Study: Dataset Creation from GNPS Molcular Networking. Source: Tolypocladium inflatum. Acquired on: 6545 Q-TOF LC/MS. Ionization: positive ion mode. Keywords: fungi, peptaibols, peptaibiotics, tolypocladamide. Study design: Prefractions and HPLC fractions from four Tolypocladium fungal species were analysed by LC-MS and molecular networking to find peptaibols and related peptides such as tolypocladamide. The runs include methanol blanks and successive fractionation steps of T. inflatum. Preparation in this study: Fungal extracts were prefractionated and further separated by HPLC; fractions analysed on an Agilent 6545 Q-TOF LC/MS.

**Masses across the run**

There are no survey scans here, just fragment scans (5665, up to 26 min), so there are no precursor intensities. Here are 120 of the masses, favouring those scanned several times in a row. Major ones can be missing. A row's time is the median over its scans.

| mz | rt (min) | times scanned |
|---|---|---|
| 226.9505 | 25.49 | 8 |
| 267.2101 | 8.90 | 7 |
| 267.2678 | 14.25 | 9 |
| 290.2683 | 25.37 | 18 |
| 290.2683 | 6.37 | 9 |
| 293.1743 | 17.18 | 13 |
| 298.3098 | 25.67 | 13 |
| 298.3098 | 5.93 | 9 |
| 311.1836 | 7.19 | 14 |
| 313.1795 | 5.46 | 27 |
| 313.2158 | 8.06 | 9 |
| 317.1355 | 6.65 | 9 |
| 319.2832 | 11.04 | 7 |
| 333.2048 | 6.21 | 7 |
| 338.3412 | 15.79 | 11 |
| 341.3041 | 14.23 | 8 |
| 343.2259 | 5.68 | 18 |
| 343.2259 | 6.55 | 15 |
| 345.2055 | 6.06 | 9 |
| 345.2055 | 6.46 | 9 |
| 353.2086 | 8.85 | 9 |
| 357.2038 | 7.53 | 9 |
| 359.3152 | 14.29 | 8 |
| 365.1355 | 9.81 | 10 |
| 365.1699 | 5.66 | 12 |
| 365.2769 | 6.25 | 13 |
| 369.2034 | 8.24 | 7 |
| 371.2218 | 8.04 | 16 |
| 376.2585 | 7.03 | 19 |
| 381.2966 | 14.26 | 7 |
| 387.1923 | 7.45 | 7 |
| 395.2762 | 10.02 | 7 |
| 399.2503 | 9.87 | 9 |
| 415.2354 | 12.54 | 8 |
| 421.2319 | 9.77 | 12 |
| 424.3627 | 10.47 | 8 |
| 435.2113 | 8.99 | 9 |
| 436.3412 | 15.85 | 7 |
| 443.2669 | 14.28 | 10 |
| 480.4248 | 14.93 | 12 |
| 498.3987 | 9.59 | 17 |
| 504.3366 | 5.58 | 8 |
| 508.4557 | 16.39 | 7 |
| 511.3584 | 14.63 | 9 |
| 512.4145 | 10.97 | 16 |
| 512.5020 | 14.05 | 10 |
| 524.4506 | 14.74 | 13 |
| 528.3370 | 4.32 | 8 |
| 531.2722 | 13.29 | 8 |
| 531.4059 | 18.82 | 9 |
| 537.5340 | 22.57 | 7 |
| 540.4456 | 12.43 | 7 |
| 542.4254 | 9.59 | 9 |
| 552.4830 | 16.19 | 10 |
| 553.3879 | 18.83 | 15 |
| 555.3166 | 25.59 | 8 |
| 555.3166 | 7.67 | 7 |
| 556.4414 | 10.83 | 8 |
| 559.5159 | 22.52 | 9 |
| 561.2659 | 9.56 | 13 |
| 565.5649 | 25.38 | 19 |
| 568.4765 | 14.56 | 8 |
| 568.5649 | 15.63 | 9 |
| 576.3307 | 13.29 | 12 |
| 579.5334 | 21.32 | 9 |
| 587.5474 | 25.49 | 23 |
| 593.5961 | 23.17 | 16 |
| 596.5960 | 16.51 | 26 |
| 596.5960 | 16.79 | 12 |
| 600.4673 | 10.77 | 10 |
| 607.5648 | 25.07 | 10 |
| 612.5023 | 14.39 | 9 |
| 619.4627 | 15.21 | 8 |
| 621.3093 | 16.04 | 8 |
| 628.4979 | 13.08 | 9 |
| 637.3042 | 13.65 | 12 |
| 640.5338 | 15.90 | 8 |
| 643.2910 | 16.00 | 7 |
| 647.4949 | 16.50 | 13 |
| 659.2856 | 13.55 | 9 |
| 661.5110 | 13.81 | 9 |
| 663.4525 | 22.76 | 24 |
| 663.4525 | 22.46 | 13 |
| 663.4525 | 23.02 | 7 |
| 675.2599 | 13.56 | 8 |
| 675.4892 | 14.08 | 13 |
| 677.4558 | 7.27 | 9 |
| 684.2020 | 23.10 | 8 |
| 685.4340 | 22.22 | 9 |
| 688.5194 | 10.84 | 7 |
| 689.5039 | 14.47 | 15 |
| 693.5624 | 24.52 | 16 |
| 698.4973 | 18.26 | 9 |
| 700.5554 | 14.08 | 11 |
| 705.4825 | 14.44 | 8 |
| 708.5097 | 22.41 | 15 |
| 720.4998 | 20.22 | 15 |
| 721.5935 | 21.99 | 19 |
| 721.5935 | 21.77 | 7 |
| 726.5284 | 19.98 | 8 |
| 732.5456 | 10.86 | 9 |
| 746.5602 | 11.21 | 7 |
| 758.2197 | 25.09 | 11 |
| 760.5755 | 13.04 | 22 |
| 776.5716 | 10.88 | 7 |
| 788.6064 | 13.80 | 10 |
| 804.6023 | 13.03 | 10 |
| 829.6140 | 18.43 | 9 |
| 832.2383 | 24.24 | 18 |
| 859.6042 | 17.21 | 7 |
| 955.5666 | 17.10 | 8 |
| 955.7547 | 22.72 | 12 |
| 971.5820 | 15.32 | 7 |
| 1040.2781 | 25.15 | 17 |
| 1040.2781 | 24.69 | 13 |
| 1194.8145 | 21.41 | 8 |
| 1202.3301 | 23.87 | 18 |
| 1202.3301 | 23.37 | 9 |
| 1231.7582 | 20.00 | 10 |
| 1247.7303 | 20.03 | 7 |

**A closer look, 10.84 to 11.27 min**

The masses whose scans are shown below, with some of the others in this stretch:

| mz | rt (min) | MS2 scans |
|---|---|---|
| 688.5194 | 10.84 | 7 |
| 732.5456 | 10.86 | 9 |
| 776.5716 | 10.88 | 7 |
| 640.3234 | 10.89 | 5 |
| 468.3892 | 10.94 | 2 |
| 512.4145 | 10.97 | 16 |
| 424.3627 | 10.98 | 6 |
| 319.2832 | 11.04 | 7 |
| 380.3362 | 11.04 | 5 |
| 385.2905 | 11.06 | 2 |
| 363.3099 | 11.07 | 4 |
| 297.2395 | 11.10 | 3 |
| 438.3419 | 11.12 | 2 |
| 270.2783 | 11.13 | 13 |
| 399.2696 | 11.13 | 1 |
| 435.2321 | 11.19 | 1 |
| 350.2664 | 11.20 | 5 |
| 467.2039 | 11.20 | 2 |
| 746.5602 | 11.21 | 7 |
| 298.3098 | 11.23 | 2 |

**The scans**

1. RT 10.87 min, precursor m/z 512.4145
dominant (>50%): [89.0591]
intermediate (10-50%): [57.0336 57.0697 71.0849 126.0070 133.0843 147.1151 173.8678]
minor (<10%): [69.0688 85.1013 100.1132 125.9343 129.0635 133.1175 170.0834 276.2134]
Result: [M+NH4]+ of C26H54O8; a weak lead is Dodecylheptaglycol, CCCCCCCCCCCCOCCOCCOCCOCCOCCOCCOCCO or something close to it. Class: Organooxygen compounds.
Fragment ions: 57.0336 C3H5O+ | 57.0697 C4H9+ | 69.0688 C5H9+ | 71.0849 C5H11+ | 85.1013 C6H13+ | 89.0591 C4H9O2+

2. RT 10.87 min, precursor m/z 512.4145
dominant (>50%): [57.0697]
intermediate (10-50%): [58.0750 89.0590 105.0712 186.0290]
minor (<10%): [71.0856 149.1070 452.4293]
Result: [M+NH4]+ of C26H54O8; a weak lead is Dodecylheptaglycol, CCCCCCCCCCCCOCCOCCOCCOCCOCCOCCOCCO or something close to it.
Fragment ions: 57.0697 C4H9+ | 71.0856 C5H11+ | 89.0590 C4H9O2+

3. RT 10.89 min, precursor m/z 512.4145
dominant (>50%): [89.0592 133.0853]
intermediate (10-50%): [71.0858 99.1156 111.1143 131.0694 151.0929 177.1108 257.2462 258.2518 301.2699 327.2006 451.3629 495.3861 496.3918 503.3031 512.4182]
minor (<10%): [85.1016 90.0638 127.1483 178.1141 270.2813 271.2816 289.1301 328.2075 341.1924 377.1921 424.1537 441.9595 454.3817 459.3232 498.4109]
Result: C26H58NO8+; most likely C26H54O8 as [M+NH4]+. No structure assigned. Class: Organooxygen compounds.
Possible structures for C26H54O8 [M+NH4]+ (probability): Dodecylheptaglycol, CCCCCCCCCCCCOCCOCCOCCOCCOCCOCCOCCO, p=38% | CCCCCCCOCCOCCOCCOCCOCCOCCOCCOCCCCC, p=3% | none of these, p=59%
Fragment ions: 71.0858 C5H11+ | 89.0592 C4H9O2+ | 127.1483 C9H19+ | 131.0694 C6H11O3+ | 133.0853 C6H13O3+ | 177.1108 C8H17O4+ | 257.2462 C16H33O2+ | 327.2006 C14H31O8+ (C12H27N lost) | 451.3629 C24H51O7+ (C2H7NO lost) | 495.3861 C26H55O8+ (NH3 lost) | 512.4182 precursor

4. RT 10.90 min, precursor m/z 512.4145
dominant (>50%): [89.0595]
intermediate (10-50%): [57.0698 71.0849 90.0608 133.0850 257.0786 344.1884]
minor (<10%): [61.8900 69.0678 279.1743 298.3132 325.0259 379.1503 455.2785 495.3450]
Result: [M+NH4]+ of C26H54O8; a weak lead is Dodecylheptaglycol, CCCCCCCCCCCCOCCOCCOCCOCCOCCOCCOCCO or something close to it.
Fragment ions: 57.0698 C4H9+ | 71.0849 C5H11+ | 89.0595 C4H9O2+ | 133.0850 C6H13O3+

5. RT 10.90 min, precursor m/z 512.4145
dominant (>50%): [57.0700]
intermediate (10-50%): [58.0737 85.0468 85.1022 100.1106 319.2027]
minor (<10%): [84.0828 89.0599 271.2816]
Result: Ion formula C26H58NO8+; adduct and structure open. A better scan would help confirm this.

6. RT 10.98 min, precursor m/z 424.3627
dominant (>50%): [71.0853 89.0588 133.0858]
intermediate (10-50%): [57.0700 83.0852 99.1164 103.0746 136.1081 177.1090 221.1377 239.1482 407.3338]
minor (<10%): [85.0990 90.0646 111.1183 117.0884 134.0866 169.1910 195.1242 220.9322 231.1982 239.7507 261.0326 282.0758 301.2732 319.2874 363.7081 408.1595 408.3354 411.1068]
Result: Laureth-5, CCCCCCCCCCCCOCCOCCOCCOCCOCCO or a close isomer (C22H46O6, [M+NH4]+). Class: Organooxygen compounds.
Possible structures for C22H46O6 [M+NH4]+ (probability): Laureth-5, CCCCCCCCCCCCOCCOCCOCCOCCOCCO, p=47% | CCCCCC(C)CCCCCOCCOCCOCCOCCOCCO, p=7% | CCCCCCCCC(C)CCOCCOCCOCCOCCOCCO, p=6% | CCCCCCC(C)CCCCOCCOCCOCCOCCOCCO, p=3% | none of these, p=37%
Fragment ions: 57.0700 C4H9+ | 71.0853 C5H11+ | 83.0852 C6H11+ | 99.1164 C7H15+ | 103.0746 C5H11O2+ | 239.1482 C10H23O6+ (C12H27N lost) | 407.3338 C22H47O6+ (NH3 lost)

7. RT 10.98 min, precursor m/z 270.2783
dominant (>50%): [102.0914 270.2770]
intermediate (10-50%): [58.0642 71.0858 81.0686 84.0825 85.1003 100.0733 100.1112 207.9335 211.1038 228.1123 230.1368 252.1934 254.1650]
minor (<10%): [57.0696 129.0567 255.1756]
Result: C17H36NO+; most likely C17H35NO as [M+H]+. No structure assigned.

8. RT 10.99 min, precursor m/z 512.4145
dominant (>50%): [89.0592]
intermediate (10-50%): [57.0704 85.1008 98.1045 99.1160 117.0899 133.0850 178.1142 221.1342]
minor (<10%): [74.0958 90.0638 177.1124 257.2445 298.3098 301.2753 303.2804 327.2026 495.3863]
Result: Ion formula probably C26H58NO8+.
Fragment ions: 57.0704 C4H9+ | 85.1008 C6H13+ | 89.0592 C4H9O2+ | 99.1160 C7H15+ | 117.0899 C6H13O2+ | 133.0850 C6H13O3+ | 177.1124 C8H17O4+ | 495.3863 C26H55O8+ (NH3 lost)

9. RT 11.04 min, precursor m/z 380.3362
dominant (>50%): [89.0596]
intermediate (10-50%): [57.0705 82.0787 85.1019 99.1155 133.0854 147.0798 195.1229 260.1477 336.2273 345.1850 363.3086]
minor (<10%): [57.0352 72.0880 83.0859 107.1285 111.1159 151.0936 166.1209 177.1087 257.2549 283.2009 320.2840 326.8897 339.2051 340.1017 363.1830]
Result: [M+NH4]+ of C20H42O5; probably 3,6,9,12-Tetraoxatetracosan-1-ol, CCCCCCCCCCCCOCCOCCOCCOCCO or a near isomer. Class: Organooxygen compounds.
Fragment ions: 57.0705 C4H9+ | 83.0859 C6H11+ | 85.1019 C6H13+ | 111.1159 C8H15+ | 195.1229 C8H19O5+ (C12H27N lost) | 363.3086 C20H43O5+ (NH3 lost)

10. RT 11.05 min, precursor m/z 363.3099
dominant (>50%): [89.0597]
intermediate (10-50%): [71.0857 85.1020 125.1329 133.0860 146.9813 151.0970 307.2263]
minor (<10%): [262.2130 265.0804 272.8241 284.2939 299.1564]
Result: Comes out with scan 9, and the two masses fit one molecule, C20H42O5, as [M+NH4]+ there and [M+H]+ here. [M+H]+ of C20H42O5; probably 3,6,9,12-Tetraoxatetracosan-1-ol, CCCCCCCCCCCCOCCOCCOCCOCCO or a near isomer. Class: Organooxygen compounds.
Possible structures for C20H42O5 [M+H]+ (probability): 3,6,9,12-Tetraoxatetracosan-1-ol, CCCCCCCCCCCCOCCOCCOCCOCCO, p=43% | 2-[2-[2-[2-(8-methylundecoxy)ethoxy]ethoxy]ethoxy]ethanol, CCCC(C)CCCCCCCOCCOCCOCCOCCO, p=4% | 2-[2-[2-[2-(8-ethyldecoxy)ethoxy]ethoxy]ethoxy]ethanol, CCC(CC)CCCCCCCOCCOCCOCCOCCO, p=4% | 2-[2-[2-[2-(3-methylundecoxy)ethoxy]ethoxy]ethoxy]ethanol, CCCCCCCCC(C)CCOCCOCCOCCOCCO, p=4% | 2-[2-[2-[2-(7-ethyldecoxy)ethoxy]ethoxy]ethoxy]ethanol, CCCC(CC)CCCCCCOCCOCCOCCOCCO, p=4% | none of these, p=41%
Fragment ions: 71.0857 C5H11+ | 85.1020 C6H13+ | 125.1329 C9H17+ | 151.0970 C6H15O4+

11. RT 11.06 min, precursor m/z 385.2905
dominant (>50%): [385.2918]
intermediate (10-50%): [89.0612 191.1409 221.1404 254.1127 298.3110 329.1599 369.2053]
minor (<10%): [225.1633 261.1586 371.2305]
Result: Appears at about the same time as scan 9, and together they fit one molecule, C20H42O5, as [M+NH4]+ there and [M+Na]+ here. The ion is then C20H42NaO5+.

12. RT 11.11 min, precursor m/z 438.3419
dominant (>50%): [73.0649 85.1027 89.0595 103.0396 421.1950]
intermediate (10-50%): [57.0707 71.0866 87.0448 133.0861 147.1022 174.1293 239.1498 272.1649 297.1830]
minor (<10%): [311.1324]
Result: C22H48NO7+; most likely C22H44O7 as [M+NH4]+. No structure assigned.
Possible structures for C22H44O7 [M+NH4]+ (probability): 3,6,9,12,15-Pentaoxaheptacosanoicacid, CCCCCCCCCCCCOCCOCCOCCOCCOCC(=O)O, p=46% | CCCCCCCCCCOCCOCCOCCOCCOCCOC(C)=O, p=3% | none of these, p=51%
Fragment ions: 57.0707 C4H9+ | 73.0649 C4H9O+ | 87.0448 C4H7O2+ | 89.0595 C4H9O2+ | 103.0396 C4H7O3+ | 133.0861 C6H13O3+ | 147.1022 C7H15O3+ | 239.1498 C10H23O6+ (C12H25NO lost)

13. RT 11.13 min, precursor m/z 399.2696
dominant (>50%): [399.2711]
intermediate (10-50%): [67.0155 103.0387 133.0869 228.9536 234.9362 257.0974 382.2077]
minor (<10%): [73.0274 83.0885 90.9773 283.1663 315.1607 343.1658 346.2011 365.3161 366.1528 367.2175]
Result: By mass alone: 103.0387 C4H7O3+, 73.0274 C3H5O2+. No formula scored well. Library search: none.

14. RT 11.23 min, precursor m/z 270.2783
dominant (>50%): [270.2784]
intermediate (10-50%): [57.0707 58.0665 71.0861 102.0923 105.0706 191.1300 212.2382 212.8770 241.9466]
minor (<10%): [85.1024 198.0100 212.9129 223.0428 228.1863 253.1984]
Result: Ion formula probably C17H36NO+.

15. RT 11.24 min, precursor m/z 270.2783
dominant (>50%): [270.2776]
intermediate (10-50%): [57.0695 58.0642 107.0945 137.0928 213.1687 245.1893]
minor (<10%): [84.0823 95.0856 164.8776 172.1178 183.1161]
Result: Ion formula C17H36NO+; adduct and structure open. A better scan would help confirm this.

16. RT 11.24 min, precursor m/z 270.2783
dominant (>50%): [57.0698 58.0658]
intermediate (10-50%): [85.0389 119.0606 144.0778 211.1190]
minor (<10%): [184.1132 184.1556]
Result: Ion formula probably C17H36NO+.
Possible structures for C17H35NO [M+H]+ (probability): Capsi-amide, CC(=O)NCCCCCCCCCCCCC(C)C, p=10% | none of these, p=90%
Fragment ions: 57.0698 C4H9+ | 58.0658 C3H8N+

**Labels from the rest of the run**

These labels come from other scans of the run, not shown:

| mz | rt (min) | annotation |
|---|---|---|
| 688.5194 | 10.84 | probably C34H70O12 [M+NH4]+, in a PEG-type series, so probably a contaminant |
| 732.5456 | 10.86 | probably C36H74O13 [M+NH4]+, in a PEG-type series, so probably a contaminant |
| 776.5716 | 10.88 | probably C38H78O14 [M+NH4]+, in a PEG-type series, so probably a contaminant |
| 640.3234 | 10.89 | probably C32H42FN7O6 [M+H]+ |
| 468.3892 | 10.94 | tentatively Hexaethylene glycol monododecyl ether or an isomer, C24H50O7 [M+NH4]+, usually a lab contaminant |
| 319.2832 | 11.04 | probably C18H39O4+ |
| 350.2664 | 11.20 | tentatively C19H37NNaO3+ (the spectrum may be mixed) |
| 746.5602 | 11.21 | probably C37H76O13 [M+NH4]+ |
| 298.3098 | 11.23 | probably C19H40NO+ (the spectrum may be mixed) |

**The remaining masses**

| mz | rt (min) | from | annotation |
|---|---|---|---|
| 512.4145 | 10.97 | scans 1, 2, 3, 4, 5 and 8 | tentatively Dodecylheptaglycol or an isomer, C26H54O8 [M+NH4]+, usually a lab contaminant |
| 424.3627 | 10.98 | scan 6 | Laureth-5 or an isomer, C22H46O6 [M+NH4]+, usually a lab contaminant |
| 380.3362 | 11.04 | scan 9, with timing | probably [M+NH4]+ of the molecule that gives 363.3099 (likely 3,6,9,12-Tetraoxatetracosan-1-ol or an isomer), usually a lab contaminant |
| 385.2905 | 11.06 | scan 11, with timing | probably [M+Na]+ of the molecule that gives 363.3099 (likely 3,6,9,12-Tetraoxatetracosan-1-ol or an isomer), usually a lab contaminant |
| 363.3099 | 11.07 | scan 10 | likely 3,6,9,12-Tetraoxatetracosan-1-ol or an isomer, C20H42O5 [M+H]+, usually a lab contaminant |
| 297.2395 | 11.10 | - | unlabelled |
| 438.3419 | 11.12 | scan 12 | probably C22H44O7 [M+NH4]+ |
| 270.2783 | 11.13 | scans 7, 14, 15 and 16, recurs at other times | probably C17H35NO [M+H]+ (perhaps background, or a peak's tail) |
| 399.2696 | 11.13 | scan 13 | unlabelled |
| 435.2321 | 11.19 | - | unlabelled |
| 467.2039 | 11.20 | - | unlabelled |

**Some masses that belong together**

- At 11.07 min, 3 masses probably come from one molecule, likely 3,6,9,12-Tetraoxatetracosan-1-ol or an isomer (C20H42O5), usually a lab contaminant: 363.3099 [M+H]+, 385.2905 [M+Na]+ and 380.3362 [M+NH4]+.